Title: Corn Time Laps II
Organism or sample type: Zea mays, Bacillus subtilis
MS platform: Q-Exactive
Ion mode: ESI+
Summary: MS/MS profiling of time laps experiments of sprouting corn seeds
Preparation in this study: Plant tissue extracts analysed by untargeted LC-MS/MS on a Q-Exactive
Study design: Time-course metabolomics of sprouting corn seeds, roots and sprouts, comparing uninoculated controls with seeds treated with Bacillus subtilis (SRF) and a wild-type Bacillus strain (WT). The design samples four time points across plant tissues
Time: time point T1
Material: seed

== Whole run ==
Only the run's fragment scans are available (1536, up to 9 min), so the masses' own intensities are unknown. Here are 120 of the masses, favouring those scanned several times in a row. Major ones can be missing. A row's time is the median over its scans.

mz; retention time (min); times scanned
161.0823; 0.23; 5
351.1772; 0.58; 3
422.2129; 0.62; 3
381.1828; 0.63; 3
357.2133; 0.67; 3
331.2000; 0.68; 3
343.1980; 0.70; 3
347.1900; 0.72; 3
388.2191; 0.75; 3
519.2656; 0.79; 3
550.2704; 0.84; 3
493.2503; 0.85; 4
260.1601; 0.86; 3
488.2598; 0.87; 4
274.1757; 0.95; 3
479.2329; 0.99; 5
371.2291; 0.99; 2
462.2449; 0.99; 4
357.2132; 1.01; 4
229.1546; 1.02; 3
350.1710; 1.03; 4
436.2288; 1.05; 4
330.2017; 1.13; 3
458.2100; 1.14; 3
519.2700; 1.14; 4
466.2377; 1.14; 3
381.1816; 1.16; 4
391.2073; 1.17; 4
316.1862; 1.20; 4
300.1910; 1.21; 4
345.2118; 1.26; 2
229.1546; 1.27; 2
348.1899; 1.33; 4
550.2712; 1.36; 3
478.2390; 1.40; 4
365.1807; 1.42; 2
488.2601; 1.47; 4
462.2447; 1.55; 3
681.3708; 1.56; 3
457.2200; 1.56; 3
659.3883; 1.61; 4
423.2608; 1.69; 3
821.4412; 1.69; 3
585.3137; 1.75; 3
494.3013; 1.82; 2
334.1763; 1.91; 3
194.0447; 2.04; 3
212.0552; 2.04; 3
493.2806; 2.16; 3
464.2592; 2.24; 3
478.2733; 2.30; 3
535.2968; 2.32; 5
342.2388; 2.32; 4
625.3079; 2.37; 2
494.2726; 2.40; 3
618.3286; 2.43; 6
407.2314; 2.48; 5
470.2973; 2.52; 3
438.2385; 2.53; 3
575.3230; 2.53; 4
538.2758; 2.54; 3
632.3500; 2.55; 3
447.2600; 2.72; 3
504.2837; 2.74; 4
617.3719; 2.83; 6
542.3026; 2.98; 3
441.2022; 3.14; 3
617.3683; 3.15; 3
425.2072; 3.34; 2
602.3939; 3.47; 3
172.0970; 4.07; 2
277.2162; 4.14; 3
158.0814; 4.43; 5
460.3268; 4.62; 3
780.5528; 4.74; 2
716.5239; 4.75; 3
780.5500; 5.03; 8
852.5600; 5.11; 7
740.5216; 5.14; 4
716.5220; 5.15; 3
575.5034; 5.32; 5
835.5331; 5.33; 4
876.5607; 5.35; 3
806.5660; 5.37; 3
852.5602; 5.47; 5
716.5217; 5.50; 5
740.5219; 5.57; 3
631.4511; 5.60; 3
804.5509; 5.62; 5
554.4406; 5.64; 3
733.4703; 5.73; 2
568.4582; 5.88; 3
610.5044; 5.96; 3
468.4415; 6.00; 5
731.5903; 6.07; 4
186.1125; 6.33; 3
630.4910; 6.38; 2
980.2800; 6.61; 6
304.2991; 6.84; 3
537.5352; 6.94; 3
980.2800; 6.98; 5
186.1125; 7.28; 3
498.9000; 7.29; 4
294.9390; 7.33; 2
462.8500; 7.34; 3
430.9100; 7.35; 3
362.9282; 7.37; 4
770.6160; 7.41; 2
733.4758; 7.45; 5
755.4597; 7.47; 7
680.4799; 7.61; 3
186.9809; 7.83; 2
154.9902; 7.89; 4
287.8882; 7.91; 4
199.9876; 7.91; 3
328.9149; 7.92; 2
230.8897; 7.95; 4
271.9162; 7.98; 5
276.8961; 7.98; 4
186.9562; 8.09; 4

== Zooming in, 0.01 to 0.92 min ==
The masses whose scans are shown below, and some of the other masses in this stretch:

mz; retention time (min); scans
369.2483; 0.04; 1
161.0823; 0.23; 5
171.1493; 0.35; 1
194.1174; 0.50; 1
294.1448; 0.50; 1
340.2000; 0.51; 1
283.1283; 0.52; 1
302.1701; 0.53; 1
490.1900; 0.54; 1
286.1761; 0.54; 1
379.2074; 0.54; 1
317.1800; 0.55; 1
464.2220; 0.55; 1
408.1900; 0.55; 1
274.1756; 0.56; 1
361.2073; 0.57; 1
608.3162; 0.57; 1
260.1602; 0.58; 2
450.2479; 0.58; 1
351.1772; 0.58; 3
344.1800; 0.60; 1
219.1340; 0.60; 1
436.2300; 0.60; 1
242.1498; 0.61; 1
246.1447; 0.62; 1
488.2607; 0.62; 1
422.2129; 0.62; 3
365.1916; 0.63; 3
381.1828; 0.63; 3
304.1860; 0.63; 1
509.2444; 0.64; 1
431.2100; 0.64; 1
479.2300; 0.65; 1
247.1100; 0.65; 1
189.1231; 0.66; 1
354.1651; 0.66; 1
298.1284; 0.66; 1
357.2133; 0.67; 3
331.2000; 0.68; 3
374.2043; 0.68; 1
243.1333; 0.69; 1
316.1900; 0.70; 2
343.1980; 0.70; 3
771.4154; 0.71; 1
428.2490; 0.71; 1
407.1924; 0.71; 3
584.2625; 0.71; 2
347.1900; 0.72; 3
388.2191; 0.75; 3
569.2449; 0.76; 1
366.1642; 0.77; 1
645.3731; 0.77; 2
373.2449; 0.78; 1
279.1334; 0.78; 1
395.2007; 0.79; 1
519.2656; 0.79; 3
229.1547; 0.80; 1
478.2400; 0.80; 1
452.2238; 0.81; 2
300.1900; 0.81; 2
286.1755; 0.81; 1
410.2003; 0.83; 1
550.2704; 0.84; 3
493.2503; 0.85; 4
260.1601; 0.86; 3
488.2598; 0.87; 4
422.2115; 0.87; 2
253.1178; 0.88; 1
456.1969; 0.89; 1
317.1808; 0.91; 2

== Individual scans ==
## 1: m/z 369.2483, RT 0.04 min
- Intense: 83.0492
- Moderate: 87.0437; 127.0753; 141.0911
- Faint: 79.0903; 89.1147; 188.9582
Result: Ion C17H37O8+, likely [M+H]+ of C17H36O8; structure open. (p = 0.80).
Fragment ions: 83.0492: C5H7O+; 87.0437: C4H7O2+; 127.0753: C7H11O2+; 141.0911: C8H13O2+

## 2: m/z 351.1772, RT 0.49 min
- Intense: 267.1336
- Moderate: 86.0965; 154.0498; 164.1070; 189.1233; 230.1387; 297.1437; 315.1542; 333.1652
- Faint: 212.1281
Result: Ion C14H27N2O8+, likely [M+H]+ of C14H26N2O8; structure open. A better scan would help confirm this. (p = 0.79).
Fragment ions: 86.0965: C5H12N+; 154.0498: C7H8NO3+; 164.1070: C10H14NO+; 189.1233: C8H17N2O3+; 212.1281: C11H18NO3+; 230.1387: C11H20NO4+; 267.1336: C13H19N2O4+; 297.1437: C14H21N2O5+ (3 H2O lost); 315.1542: C14H23N2O6+ (2 H2O lost); 333.1652: C14H25N2O7+ (H2O lost)

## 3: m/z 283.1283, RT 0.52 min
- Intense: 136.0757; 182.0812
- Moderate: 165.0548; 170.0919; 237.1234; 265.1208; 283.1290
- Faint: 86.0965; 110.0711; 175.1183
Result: Tentatively Thr-Tyr, CC(O)C(N)C(=O)NC(Cc1ccc(O)cc1)C(=O)O or a related isomer (C13H18N2O5, [M+H]+). (p = 0.66).
Fragment ions: 86.0965: C5H12N+; 136.0757: C8H10NO+; 165.0548: C9H9O3+; 182.0812: C9H12NO3+; 237.1234: C12H17N2O3+ (CH2O2 lost); 283.1290: precursor

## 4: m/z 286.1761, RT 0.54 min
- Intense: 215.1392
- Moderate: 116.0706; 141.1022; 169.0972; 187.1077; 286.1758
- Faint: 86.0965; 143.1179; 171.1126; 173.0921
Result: Tentatively Ala-Pro-Val, CC(N)C(=O)N1CCCC1C(=O)NC(C(=O)O)C(C)C or a related isomer (C13H23N3O4, [M+H]+). (p = 0.68).
Fragment ions: 86.0965: C5H12N+; 116.0706: C5H10NO2+; 141.1022: C7H13N2O+; 143.1179: C7H15N2O+; 169.0972: C8H13N2O2+; 173.0921: C7H13N2O3+; 187.1077: C8H15N2O3+ (C5H9NO lost); 215.1392: C10H19N2O3+ (C3H5NO lost); 286.1758: precursor

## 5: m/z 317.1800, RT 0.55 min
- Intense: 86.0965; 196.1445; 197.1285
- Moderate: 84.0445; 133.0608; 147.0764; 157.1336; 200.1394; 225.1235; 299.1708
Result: Tentatively Gln-Leu-Gly, CC(C)CC(NC(=O)C(N)CCC(N)=O)C(=O)NCC(=O)O or a related isomer (C13H24N4O5, [M+H]+). (p = 0.50). Class: Polypeptides.
Fragment ions: 84.0445: C4H6NO+; 86.0965: C5H12N+; 133.0608: C4H9N2O3+; 147.0764: C5H11N2O3+; 157.1336: C8H17N2O+; 196.1445: C10H18N3O+; 197.1285: C10H17N2O2+; 200.1394: C9H18N3O2+; 225.1235: C11H17N2O3+ (C2H8N2O2 lost); 299.1708: C13H23N4O4+ (H2O lost)
Structure candidates for C13H24N4O5 [M+H]+, most likely first: Gln-Leu-Gly, CC(C)CC(NC(=O)C(N)CCC(N)=O)C(=O)NCC(=O)O 0.26; not listed 0.74

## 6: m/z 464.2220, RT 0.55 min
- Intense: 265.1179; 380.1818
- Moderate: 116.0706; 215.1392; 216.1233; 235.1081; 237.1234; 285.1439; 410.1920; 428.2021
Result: Ranked ion formulas (unconfirmed): C23H34N3O5S+, score 0.19. Neutral losses: 2 H2O to 428.2021, 3 H2O to 410.1920. Fragments with one fitting formula: 116.0706 C5H10NO2+.

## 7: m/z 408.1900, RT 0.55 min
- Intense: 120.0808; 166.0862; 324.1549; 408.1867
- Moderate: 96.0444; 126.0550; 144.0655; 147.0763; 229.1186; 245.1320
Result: Tentative composition C18H26N5O6+. A better scan would help confirm this. (p = 0.52).
Fragment ions: 96.0444: C5H6NO+; 120.0808: C8H10N+; 126.0550: C6H8NO2+; 144.0655: C6H10NO3+; 147.0763: C5H11N2O3+; 166.0862: C9H12NO2+; 229.1186: C10H17N2O4+; 324.1549: C15H22N3O5+ (C3H4N2O lost); 408.1867: precursor
Structure candidates for C18H25N5O6 [M+H]+, most likely first: Phe-Asn-Gln, NC(=O)CCC(NC(=O)C(CC(N)=O)NC(=O)C(N)Cc1ccccc1)C(=O)O 0.29; not listed 0.71

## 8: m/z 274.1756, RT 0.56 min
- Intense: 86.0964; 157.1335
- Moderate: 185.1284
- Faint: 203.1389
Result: Ion C12H24N3O4+, likely [M+H]+ of C12H23N3O4; structure open. (p = 0.99). Class: Polypeptides.
Fragment ions: 86.0964: C5H12N+; 157.1335: C8H17N2O+; 185.1284: C9H17N2O2+ (C3H7NO2 lost)
Structure candidates for C12H23N3O4 [M+H]+, most likely first: Ile-Ala-Ala, CCC(C)C(N)C(=O)NC(C)C(=O)NC(C)C(=O)O 0.13; Leu-Ala-Ala, CC(C)CC(N)C(=O)NC(C)C(=O)NC(C)C(=O)O 0.07; Ala-Ile-Ala, CCC(C)C(NC(=O)C(C)N)C(=O)NC(C)C(=O)O 0.05; Ala-Leu-Ala, CC(C)CC(NC(=O)C(C)N)C(=O)NC(C)C(=O)O 0.03; not listed 0.72

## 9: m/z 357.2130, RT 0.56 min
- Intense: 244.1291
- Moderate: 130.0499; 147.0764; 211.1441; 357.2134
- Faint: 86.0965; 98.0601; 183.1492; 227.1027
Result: Tentatively Ile-Pro-Gln, CCC(C)C(N)C(=O)N1CCCC1C(=O)NC(CCC(N)=O)C(=O)O or a related isomer (C16H28N4O5, [M+H]+). (p = 0.52).
Fragment ions: 86.0965: C5H12N+; 130.0499: C5H8NO3+; 147.0764: C5H11N2O3+; 183.1492: C10H19N2O+; 211.1441: C11H19N2O2+; 227.1027: C10H15N2O4+; 244.1291: C10H18N3O4+; 357.2134: precursor
Structure candidates for C16H28N4O5 [M+H]+, most likely first: Ile-Pro-Gln, CCC(C)C(N)C(=O)N1CCCC1C(=O)NC(CCC(N)=O)C(=O)O 0.26; Leu-Pro-Gln, CC(C)CC(N)C(=O)N1CCCC1C(=O)NC(CCC(N)=O)C(=O)O 0.15; not listed 0.59

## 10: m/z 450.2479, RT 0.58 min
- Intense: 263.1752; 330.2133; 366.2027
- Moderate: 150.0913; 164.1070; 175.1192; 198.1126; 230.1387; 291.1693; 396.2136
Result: Tentative composition C19H36N3O9+. A better scan would help confirm this. (p = 0.71).
Fragment ions: 150.0913: C9H12NO+; 164.1070: C10H14NO+; 198.1126: C10H16NO3+; 230.1387: C11H20NO4+; 291.1693: C16H23N2O3+; 366.2027: C18H28N3O5+; 396.2136: C19H30N3O6+ (3 H2O lost)

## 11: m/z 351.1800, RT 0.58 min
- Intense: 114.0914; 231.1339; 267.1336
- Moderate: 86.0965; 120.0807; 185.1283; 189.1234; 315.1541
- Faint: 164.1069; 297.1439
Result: Fragments with one fitting formula: 120.0807 C8H10N+, 86.0965 C5H12N+. Often a marker: 120.0807 (phenylalanine immonium), 86.0965 (leucine or isoleucine immonium); isomers are possible.

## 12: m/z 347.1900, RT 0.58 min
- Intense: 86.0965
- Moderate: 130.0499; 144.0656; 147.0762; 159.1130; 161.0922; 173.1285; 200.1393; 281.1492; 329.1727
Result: Tentative composition C14H27N4O6+. A better scan would help confirm this. (p = 0.54).
Fragment ions: 86.0965: C5H12N+; 130.0499: C5H8NO3+; 144.0656: C6H10NO3+; 147.0762: C5H11N2O3+; 159.1130: C7H15N2O2+; 161.0922: C6H13N2O3+; 173.1285: C8H17N2O2+; 200.1393: C9H18N3O2+

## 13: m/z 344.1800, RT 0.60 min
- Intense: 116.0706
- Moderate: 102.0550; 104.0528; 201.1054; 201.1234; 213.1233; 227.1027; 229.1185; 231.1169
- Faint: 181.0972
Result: Tentatively Val-Glu-Pro, CC(C)C(N)C(=O)NC(CCC(=O)O)C(=O)N1CCCC1C(=O)O or a related isomer (C15H25N3O6, [M+H]+). (p = 0.61).
Fragment ions: 102.0550: C4H8NO2+; 116.0706: C5H10NO2+; 181.0972: C9H13N2O2+; 201.1234: C9H17N2O3+; 213.1233: C10H17N2O3+; 227.1027: C10H15N2O4+; 229.1185: C10H17N2O4+

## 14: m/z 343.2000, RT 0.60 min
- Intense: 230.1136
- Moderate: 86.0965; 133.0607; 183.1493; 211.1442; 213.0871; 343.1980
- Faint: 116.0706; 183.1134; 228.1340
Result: Ion C15H27N4O5+, likely [M+H]+ of C15H26N4O5; structure open. (p = 0.79).
Fragment ions: 86.0965: C5H12N+; 116.0706: C5H10NO2+; 133.0607: C4H9N2O3+; 183.1493: C10H19N2O+; 211.1442: C11H19N2O2+; 213.0871: C9H13N2O4+; 230.1136: C9H16N3O4+; 343.1980: precursor
Structure candidates for C15H26N4O5 [M+H]+, most likely first: Ile-Pro-Asn, CCC(C)C(N)C(=O)N1CCCC1C(=O)NC(CC(N)=O)C(=O)O 0.09; Ile-Asn-Pro, CCC(C)C(N)C(=O)NC(CC(N)=O)C(=O)N1CCCC1C(=O)O 0.04; Leu-Asn-Pro, CC(C)CC(N)C(=O)NC(CC(N)=O)C(=O)N1CCCC1C(=O)O 0.03; not listed 0.84

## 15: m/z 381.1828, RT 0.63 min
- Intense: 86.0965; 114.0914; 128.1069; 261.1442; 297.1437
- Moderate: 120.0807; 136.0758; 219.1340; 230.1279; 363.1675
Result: Fragments with one fitting formula: 120.0807 C8H10N+, 86.0965 C5H12N+. Often a marker: 120.0807 (phenylalanine immonium), 86.0965 (leucine or isoleucine immonium); isomers are possible.

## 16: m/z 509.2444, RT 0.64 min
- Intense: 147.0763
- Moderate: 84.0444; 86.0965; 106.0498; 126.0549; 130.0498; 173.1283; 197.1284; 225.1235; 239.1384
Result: Tentative composition C20H37N4O11+. (p = 0.52).
Fragment ions: 84.0444: C4H6NO+; 86.0965: C5H12N+; 106.0498: C3H8NO3+; 126.0549: C6H8NO2+; 130.0498: C5H8NO3+; 147.0763: C5H11N2O3+; 173.1283: C8H17N2O2+; 197.1284: C10H17N2O2+; 225.1235: C11H17N2O3+; 239.1384: C12H19N2O3+

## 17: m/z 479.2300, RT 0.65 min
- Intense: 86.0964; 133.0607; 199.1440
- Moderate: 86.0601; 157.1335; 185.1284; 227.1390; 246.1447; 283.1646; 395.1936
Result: Tentative composition C19H35N4O10+. (p = 0.59).
Fragment ions: 86.0601: C4H8NO+; 86.0964: C5H12N+; 133.0607: C4H9N2O3+; 157.1335: C8H17N2O+; 185.1284: C9H17N2O2+; 199.1440: C10H19N2O2+; 227.1390: C11H19N2O3+; 246.1447: C10H20N3O4+; 283.1646: C14H23N2O4+

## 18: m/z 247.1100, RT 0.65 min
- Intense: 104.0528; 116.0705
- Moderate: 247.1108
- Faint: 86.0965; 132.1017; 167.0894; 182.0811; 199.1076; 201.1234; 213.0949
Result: [M+H]+ of C10H18N2O3S; probably Methionylproline, CSCCC(N)C(=O)N1CCCC1C(=O)O or a near isomer. (p = 0.78).
Fragment ions: 86.0965: C5H12N+; 104.0528: C4H10NS+; 116.0705: C5H10NO2+; 199.1076: C9H15N2O3+ (CH4S lost); 247.1108: precursor

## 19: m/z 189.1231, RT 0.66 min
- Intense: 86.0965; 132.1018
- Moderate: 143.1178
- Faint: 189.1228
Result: Ion C8H17N2O3+, likely [M+H]+ of C8H16N2O3; structure open. (p = 0.98).
Fragment ions: 86.0965: C5H12N+; 132.1018: C6H14NO2+ (C2H3NO lost); 143.1178: C7H15N2O+ (CH2O2 lost); 189.1228: precursor
Structure candidates for C8H16N2O3 [M+H]+, most likely first: Gly-Ile, CCC(C)C(NC(=O)CN)C(=O)O 0.16; Gly-Leu, CC(C)CC(NC(=O)CN)C(=O)O 0.12; not listed 0.72

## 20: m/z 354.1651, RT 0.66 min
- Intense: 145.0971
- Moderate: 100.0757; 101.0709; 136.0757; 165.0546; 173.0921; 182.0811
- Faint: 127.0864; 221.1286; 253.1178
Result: Ion C16H24N3O6+, likely [M+H]+ of C16H23N3O6; structure open. (p = 0.97).
Fragment ions: 100.0757: C5H10NO+; 101.0709: C4H9N2O+; 127.0864: C6H11N2O+; 136.0757: C8H10NO+; 145.0971: C6H13N2O2+; 165.0546: C9H9O3+; 173.0921: C7H13N2O3+; 182.0811: C9H12NO3+; 221.1286: C12H17N2O2+; 253.1178: C12H17N2O4+
Structure candidates for C16H23N3O6 [M+H]+, most likely first: Thr-Ala-Tyr, CC(NC(=O)C(N)C(C)O)C(=O)NC(Cc1ccc(O)cc1)C(=O)O 0.07; Ala-Thr-Tyr, CC(N)C(=O)NC(C(=O)NC(Cc1ccc(O)cc1)C(=O)O)C(C)O 0.04; not listed 0.89

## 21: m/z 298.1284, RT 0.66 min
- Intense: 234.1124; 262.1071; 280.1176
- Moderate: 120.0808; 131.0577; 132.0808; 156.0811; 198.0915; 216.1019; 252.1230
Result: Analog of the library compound (O=CC(NC(Cc1ccccc1)C(=O)O)C(O)C(O)C(O)CO); mass difference -30.0106, -CH2O. 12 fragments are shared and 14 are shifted. Ion C14H20NO6+, neutral C14H19NO6. The formula is firmer than the structure.
Fragment ions: 120.0808: C8H10N+; 132.0808: C9H10N+; 156.0811: C11H10N+; 198.0915: C13H12NO+; 216.1019: C13H14NO2+; 234.1124: C13H16NO3+ (CH2O2 + H2O lost); 252.1230: C13H18NO4+ (CH2O2 lost); 262.1071: C14H16NO4+ (2 H2O lost); 280.1176: C14H18NO5+ (H2O lost)

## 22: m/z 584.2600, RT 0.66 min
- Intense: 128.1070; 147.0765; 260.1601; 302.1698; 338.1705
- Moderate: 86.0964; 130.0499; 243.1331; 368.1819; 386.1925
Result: Fragments with one fitting formula: 130.0499 C5H8NO3+, 86.0964 C5H12N+. Often a marker: 86.0964 (leucine or isoleucine immonium); isomers are possible.

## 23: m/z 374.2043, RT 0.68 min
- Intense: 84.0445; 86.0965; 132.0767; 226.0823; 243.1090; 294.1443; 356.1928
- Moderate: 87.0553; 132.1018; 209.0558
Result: Ion C15H28N5O6+, likely [M+H]+ of C15H27N5O6; structure open. (p = 1.00).
Fragment ions: 84.0445: C4H6NO+; 86.0965: C5H12N+; 87.0553: C3H7N2O+; 132.0767: C4H10N3O2+; 132.1018: C6H14NO2+; 226.0823: C9H12N3O4+; 243.1090: C9H15N4O4+; 294.1443: C14H20N3O4+; 356.1928: C15H26N5O5+ (H2O lost)

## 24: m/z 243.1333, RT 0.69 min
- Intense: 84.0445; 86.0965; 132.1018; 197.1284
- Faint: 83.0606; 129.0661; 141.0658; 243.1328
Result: The ion is C11H19N2O4+. (p = 1.00). Class: Carboxylic acids and derivatives.
Fragment ions: 84.0445: C4H6NO+; 86.0965: C5H12N+; 129.0661: C5H9N2O2+; 132.1018: C6H14NO2+; 141.0658: C6H9N2O2+; 197.1284: C10H17N2O2+ (CH2O2 lost); 243.1328: precursor

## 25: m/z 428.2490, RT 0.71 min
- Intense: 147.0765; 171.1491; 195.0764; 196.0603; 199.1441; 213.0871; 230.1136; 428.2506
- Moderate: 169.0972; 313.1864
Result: Ion C19H34N5O6+, likely [M+H]+ of C19H33N5O6; structure open. (p = 0.99).
Fragment ions: 147.0765: C5H11N2O3+; 169.0972: C8H13N2O2+; 171.1491: C9H19N2O+; 195.0764: C9H11N2O3+; 199.1441: C10H19N2O2+; 213.0871: C9H13N2O4+; 230.1136: C9H16N3O4+; 313.1864: C14H25N4O4+; 428.2506: precursor

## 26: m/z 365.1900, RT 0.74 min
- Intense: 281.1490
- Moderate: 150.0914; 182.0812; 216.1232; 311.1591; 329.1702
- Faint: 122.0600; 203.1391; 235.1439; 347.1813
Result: Ion C15H29N2O8+, likely [M+H]+ of C15H28N2O8; structure open. (p = 0.96).
Fragment ions: 122.0600: C7H8NO+; 150.0914: C9H12NO+; 182.0812: C9H12NO3+; 203.1391: C9H19N2O3+; 216.1232: C10H18NO4+; 235.1439: C13H19N2O2+; 281.1490: C14H21N2O4+; 311.1591: C15H23N2O5+ (3 H2O lost); 329.1702: C15H25N2O6+ (2 H2O lost); 347.1813: C15H27N2O7+ (H2O lost)

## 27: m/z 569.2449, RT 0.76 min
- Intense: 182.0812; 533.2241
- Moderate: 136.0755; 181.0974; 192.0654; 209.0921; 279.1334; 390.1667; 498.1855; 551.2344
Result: Ion C25H37N4O11+, likely [M+H]+ of C25H36N4O11; structure open. (p = 0.83).
Fragment ions: 136.0755: C8H10NO+; 181.0974: C9H13N2O2+; 182.0812: C9H12NO3+; 192.0654: C10H10NO3+; 209.0921: C10H13N2O3+; 279.1334: C14H19N2O4+; 390.1667: C19H24N3O6+; 498.1855: C25H28N3O8+; 533.2241: C25H33N4O9+ (2 H2O lost); 551.2344: C25H35N4O10+ (H2O lost)
Structure candidates for C25H36N4O11 [M+H]+, most likely first: NC(=O)CCC(NCC(=O)C(O)C(O)C(O)CO)C(=O)N1CCCC1C(=O)NC(Cc1ccc(O)cc1)C(=O)O (in silico) 0.11; not listed 0.89

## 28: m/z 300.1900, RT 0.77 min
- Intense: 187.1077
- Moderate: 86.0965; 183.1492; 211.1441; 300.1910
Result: Ion C14H26N3O4+, likely [M+H]+ of C14H25N3O4; structure open. (p = 0.96).
Fragment ions: 86.0965: C5H12N+; 183.1492: C10H19N2O+; 187.1077: C8H15N2O3+; 211.1441: C11H19N2O2+ (C3H7NO2 lost); 300.1910: precursor

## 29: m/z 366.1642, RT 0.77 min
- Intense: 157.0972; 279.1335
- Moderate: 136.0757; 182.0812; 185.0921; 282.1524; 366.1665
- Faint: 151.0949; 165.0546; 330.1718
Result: Tentatively Ser-Pro-Tyr, NC(CO)C(=O)N1CCCC1C(=O)NC(Cc1ccc(O)cc1)C(=O)O or a related isomer (C17H23N3O6, [M+H]+). (p = 0.67).
Fragment ions: 136.0757: C8H10NO+; 157.0972: C7H13N2O2+; 165.0546: C9H9O3+; 182.0812: C9H12NO3+; 185.0921: C8H13N2O3+; 279.1335: C14H19N2O4+ (C3H5NO2 lost); 366.1665: precursor

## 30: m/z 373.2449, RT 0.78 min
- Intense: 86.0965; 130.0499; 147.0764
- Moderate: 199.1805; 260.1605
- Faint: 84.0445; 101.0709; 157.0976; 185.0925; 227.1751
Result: Ion C17H33N4O5+, likely [M+H]+ of C17H32N4O5; structure open. (p = 1.00).
Fragment ions: 84.0445: C4H6NO+; 86.0965: C5H12N+; 130.0499: C5H8NO3+; 147.0764: C5H11N2O3+; 157.0976: C7H13N2O2+; 199.1805: C11H23N2O+; 227.1751: C12H23N2O2+; 260.1605: C11H22N3O4+
Structure candidates for C17H32N4O5 [M+H]+, most likely first: Leu-Leu-Gln, CC(C)CC(N)C(=O)NC(CC(C)C)C(=O)NC(CCC(N)=O)C(=O)O 0.12; Ile-Ile-Gln, CCC(C)C(N)C(=O)NC(C(=O)NC(CCC(N)=O)C(=O)O)C(C)CC 0.09; Leu-Ile-Gln, CCC(C)C(NC(=O)C(N)CC(C)C)C(=O)NC(CCC(N)=O)C(=O)O 0.08; Ile-Leu-Gln, CCC(C)C(N)C(=O)NC(CC(C)C)C(=O)NC(CCC(N)=O)C(=O)O 0.07; not listed 0.64

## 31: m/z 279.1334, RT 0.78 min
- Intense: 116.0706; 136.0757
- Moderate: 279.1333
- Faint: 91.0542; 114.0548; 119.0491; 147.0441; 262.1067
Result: The ion is C14H19N2O4+. (p = 1.00). Class: Carboxylic acids and derivatives. Possibly formed in the source.
Fragment ions: 91.0542: C7H7+; 114.0548: C5H8NO2+; 116.0706: C5H10NO2+; 119.0491: C8H7O+; 136.0757: C8H10NO+; 147.0441: C9H7O2+; 262.1067: C14H16NO4+ (NH3 lost); 279.1333: precursor

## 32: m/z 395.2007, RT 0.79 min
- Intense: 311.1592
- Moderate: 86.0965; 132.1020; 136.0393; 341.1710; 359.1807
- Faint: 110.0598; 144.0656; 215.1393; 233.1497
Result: Ion C16H31N2O9+, likely [M+H]+ of C16H30N2O9; structure open. (p = 0.86).
Fragment ions: 86.0965: C5H12N+; 110.0598: C6H8NO+; 132.1020: C6H14NO2+; 136.0393: C7H6NO2+; 144.0656: C6H10NO3+; 215.1393: C10H19N2O3+; 233.1497: C10H21N2O4+; 311.1592: C15H23N2O5+; 341.1710: C16H25N2O6+ (3 H2O lost); 359.1807: C16H27N2O7+ (2 H2O lost)

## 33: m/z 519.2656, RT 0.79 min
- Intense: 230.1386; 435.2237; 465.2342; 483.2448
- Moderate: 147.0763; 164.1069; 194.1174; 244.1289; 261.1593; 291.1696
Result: Ion C22H39N4O10+, likely [M+H]+ of C22H38N4O10; structure open. (p = 0.94).
Fragment ions: 147.0763: C5H11N2O3+; 164.1069: C10H14NO+; 194.1174: C11H16NO2+; 230.1386: C11H20NO4+; 244.1289: C10H18N3O4+; 261.1593: C15H21N2O2+; 291.1696: C16H23N2O3+; 465.2342: C22H33N4O7+ (3 H2O lost); 483.2448: C22H35N4O8+ (2 H2O lost)

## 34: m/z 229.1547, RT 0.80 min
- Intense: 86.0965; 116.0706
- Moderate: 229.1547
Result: The ion is C11H21N2O3+. Possibly formed in the source. (p = 1.00).
Fragment ions: 86.0965: C5H12N+; 116.0706: C5H10NO2+; 229.1547: precursor

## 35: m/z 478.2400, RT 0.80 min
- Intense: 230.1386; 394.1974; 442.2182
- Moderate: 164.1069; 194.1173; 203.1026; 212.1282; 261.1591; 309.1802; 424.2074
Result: Ranked ion formulas (unconfirmed): C20H36N3O10+, score 0.36. Neutral losses: 2 H2O to 442.2182, 3 H2O to 424.2074.

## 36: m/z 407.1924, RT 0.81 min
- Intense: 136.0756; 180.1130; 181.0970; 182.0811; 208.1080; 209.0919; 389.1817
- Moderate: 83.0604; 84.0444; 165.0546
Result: Tentatively Gln-Pro-Tyr, NC(=O)CCC(N)C(=O)N1CCCC1C(=O)NC(Cc1ccc(O)cc1)C(=O)O or a related isomer (C19H26N4O6, [M+H]+). (p = 0.68).
Fragment ions: 83.0604: C4H7N2+; 84.0444: C4H6NO+; 136.0756: C8H10NO+; 165.0546: C9H9O3+; 180.1130: C9H14N3O+; 181.0970: C9H13N2O2+; 182.0811: C9H12NO3+; 208.1080: C10H14N3O2+; 209.0919: C10H13N2O3+; 389.1817: C19H25N4O5+ (H2O lost)

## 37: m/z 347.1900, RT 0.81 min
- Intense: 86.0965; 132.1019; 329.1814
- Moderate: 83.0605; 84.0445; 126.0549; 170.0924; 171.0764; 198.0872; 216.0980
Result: Ion C14H27N4O6+, likely [M+H]+ of C14H26N4O6; structure open. A better scan would help confirm this. (p = 0.74).
Fragment ions: 83.0605: C4H7N2+; 84.0445: C4H6NO+; 86.0965: C5H12N+; 126.0549: C6H8NO2+; 132.1019: C6H14NO2+; 170.0924: C7H12N3O2+; 171.0764: C7H11N2O3+; 198.0872: C8H12N3O3+; 216.0980: C8H14N3O4+; 329.1814: C14H25N4O5+ (H2O lost)

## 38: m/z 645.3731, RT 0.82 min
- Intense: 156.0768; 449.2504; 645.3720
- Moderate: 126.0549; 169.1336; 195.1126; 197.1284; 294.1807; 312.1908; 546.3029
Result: Ion C31H49N8O7+, likely [M+H]+ of C31H48N8O7; structure open. (p = 0.97).
Fragment ions: 126.0549: C6H8NO2+; 156.0768: C6H10N3O2+; 169.1336: C9H17N2O+; 195.1126: C10H15N2O2+; 197.1284: C10H17N2O2+; 294.1807: C15H24N3O3+; 546.3029: C26H40N7O6+ (C5H9NO lost); 645.3720: precursor
Structure candidates for C31H48N8O7 [M+H]+, most likely first: CC(C)C(N)C(=O)N1CCCC1C(=O)N1CCCC1C(=O)N1CCCC1C(=O)NC(C(=O)NC(Cc1cnc[nH]1)C(=O)O)C(C)C (in silico) 0.16; not listed 0.84

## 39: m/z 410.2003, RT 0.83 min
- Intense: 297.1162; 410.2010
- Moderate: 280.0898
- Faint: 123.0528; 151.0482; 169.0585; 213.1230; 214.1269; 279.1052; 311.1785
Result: Ion C16H29N5NaO6+, likely [M+Na]+ of C16H29N5O6; structure open. Another ion of the same compound would help confirm this. (p = 0.80).
Fragment ions: 123.0528: C4H8N2NaO+; 151.0482: C5H8N2NaO2+; 169.0585: C5H10N2NaO3+; 213.1230: C10H17N2O3+; 214.1269: C6H17N5NaO2+; 279.1052: C10H16N4NaO4+; 280.0898: C10H15N3NaO5+; 297.1162: C10H18N4NaO5+; 410.2010: precursor

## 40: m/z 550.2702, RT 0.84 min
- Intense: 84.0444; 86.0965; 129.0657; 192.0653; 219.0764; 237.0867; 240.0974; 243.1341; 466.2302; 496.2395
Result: Neutral losses: 3 H2O to 496.2395. Fragments with one fitting formula: 86.0965 C5H12N+, 84.0444 C4H6NO+. Often a marker: 86.0965 (leucine or isoleucine immonium), 84.0444 (glutamate or glutamine fragment); isomers are possible.

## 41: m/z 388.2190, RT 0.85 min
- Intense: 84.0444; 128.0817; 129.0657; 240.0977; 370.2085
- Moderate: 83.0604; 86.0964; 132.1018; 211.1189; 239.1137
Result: Appears at about the same time as scan 39, and the two masses fit one molecule, C16H29N5O6, as [M+Na]+ there and [M+H]+ here. So this ion is probably C16H30N5O6+.
Fragment ions: 83.0604: C4H7N2+; 84.0444: C4H6NO+; 86.0964: C5H12N+; 128.0817: C5H10N3O+; 129.0657: C5H9N2O2+; 132.1018: C6H14NO2+; 239.1137: C10H15N4O3+; 240.0977: C10H14N3O4+; 370.2085: C16H28N5O5+ (H2O lost)
Structure candidates for C16H29N5O6 [M+H]+, most likely first: Gln-Gln-Leu, CC(C)CC(NC(=O)C(CCC(N)=O)NC(=O)C(N)CCC(N)=O)C(=O)O 0.28; Gln-Gln-Ile, CCC(C)C(NC(=O)C(CCC(N)=O)NC(=O)C(N)CCC(N)=O)C(=O)O 0.15; not listed 0.57

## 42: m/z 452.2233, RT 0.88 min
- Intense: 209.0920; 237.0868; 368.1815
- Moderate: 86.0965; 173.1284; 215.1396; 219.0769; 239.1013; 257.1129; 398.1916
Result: Tentative composition C18H34N3O10+. A better scan would help confirm this. (p = 0.58).
Fragment ions: 86.0965: C5H12N+; 173.1284: C8H17N2O2+; 209.0920: C10H13N2O3+; 215.1396: C10H19N2O3+; 219.0769: C11H11N2O3+; 237.0868: C11H13N2O4+; 239.1013: C11H15N2O4+; 257.1129: C11H17N2O5+; 368.1815: C17H26N3O6+; 398.1916: C18H28N3O7+ (3 H2O lost)

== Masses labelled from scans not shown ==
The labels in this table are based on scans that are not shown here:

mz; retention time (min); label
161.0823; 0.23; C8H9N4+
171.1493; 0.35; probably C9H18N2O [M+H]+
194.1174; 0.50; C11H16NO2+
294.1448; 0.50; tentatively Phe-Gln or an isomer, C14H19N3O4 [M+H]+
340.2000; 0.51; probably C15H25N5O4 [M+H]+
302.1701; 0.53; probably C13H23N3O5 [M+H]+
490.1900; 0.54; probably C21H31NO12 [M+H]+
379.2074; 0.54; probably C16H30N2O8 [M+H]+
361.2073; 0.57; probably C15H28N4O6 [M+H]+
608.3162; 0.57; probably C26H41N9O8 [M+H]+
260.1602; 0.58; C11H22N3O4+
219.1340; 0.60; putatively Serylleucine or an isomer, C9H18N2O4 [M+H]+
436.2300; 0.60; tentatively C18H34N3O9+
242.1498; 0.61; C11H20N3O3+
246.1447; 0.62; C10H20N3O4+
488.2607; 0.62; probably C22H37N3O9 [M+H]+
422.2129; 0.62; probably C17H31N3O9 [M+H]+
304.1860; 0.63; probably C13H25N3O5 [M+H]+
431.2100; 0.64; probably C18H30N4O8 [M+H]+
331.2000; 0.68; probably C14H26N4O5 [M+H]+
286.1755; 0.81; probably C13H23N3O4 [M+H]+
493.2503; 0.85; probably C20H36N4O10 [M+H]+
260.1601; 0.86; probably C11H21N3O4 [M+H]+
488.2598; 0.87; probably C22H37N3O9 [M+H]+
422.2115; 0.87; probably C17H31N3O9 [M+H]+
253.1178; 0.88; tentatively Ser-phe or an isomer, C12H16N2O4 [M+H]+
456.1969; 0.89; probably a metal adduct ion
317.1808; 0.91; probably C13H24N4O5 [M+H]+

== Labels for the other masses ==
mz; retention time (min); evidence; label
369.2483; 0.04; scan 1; probably C17H36O8 [M+H]+
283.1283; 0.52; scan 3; tentatively Thr-Tyr or an isomer, C13H18N2O5 [M+H]+
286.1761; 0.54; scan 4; tentatively Ala-Pro-Val or an isomer, C13H23N3O4 [M+H]+
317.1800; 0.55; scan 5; tentatively Gln-Leu-Gly or an isomer, C13H24N4O5 [M+H]+
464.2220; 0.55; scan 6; unassigned
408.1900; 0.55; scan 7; tentatively C18H26N5O6+
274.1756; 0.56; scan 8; probably C12H23N3O4 [M+H]+
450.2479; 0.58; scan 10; tentatively C19H36N3O9+
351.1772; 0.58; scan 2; probably C14H26N2O8 [M+H]+
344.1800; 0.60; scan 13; tentatively Val-Glu-Pro or an isomer, C15H25N3O6 [M+H]+
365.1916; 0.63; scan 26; probably C15H28N2O8 [M+H]+
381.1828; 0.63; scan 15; unassigned
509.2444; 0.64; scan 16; tentatively C20H37N4O11+
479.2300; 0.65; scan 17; tentatively C19H35N4O10+
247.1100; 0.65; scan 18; likely Methionylproline or an isomer, C10H18N2O3S [M+H]+
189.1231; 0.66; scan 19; probably C8H16N2O3 [M+H]+
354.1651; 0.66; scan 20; probably C16H23N3O6 [M+H]+
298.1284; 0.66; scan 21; C14H20NO6+
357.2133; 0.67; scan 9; tentatively Ile-Pro-Gln or an isomer, C16H28N4O5 [M+H]+
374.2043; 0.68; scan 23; probably C15H27N5O6 [M+H]+
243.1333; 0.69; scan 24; C11H19N2O4+
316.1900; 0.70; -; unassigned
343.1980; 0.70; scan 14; probably C15H26N4O5 [M+H]+
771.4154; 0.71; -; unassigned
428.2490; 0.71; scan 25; probably C19H33N5O6 [M+H]+
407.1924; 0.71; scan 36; tentatively Gln-Pro-Tyr or an isomer, C19H26N4O6 [M+H]+
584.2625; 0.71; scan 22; unassigned
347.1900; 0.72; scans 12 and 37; probably C14H26N4O6 [M+H]+
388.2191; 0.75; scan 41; probably C16H29N5O6 [M+H]+
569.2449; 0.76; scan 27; probably C25H36N4O11 [M+H]+
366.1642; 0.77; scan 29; tentatively Ser-Pro-Tyr or an isomer, C17H23N3O6 [M+H]+
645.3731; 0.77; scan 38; probably C31H48N8O7 [M+H]+
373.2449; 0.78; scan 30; probably C17H32N4O5 [M+H]+
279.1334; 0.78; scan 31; C14H19N2O4+
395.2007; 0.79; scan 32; probably C16H30N2O9 [M+H]+
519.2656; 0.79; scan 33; probably C22H38N4O10 [M+H]+
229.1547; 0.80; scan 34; C11H21N2O3+
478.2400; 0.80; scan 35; unassigned
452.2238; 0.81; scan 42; tentatively C18H34N3O10+
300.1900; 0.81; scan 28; probably C14H25N3O4 [M+H]+
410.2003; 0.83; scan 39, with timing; probably [M+Na]+ of the molecule that gives 388.2191 (C16H29N5O6)
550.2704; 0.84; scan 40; unassigned

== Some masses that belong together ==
- At 0.75 min, 2 masses probably come from one molecule, C16H29N5O6: 388.2191 [M+H]+ and 410.2003 [M+Na]+.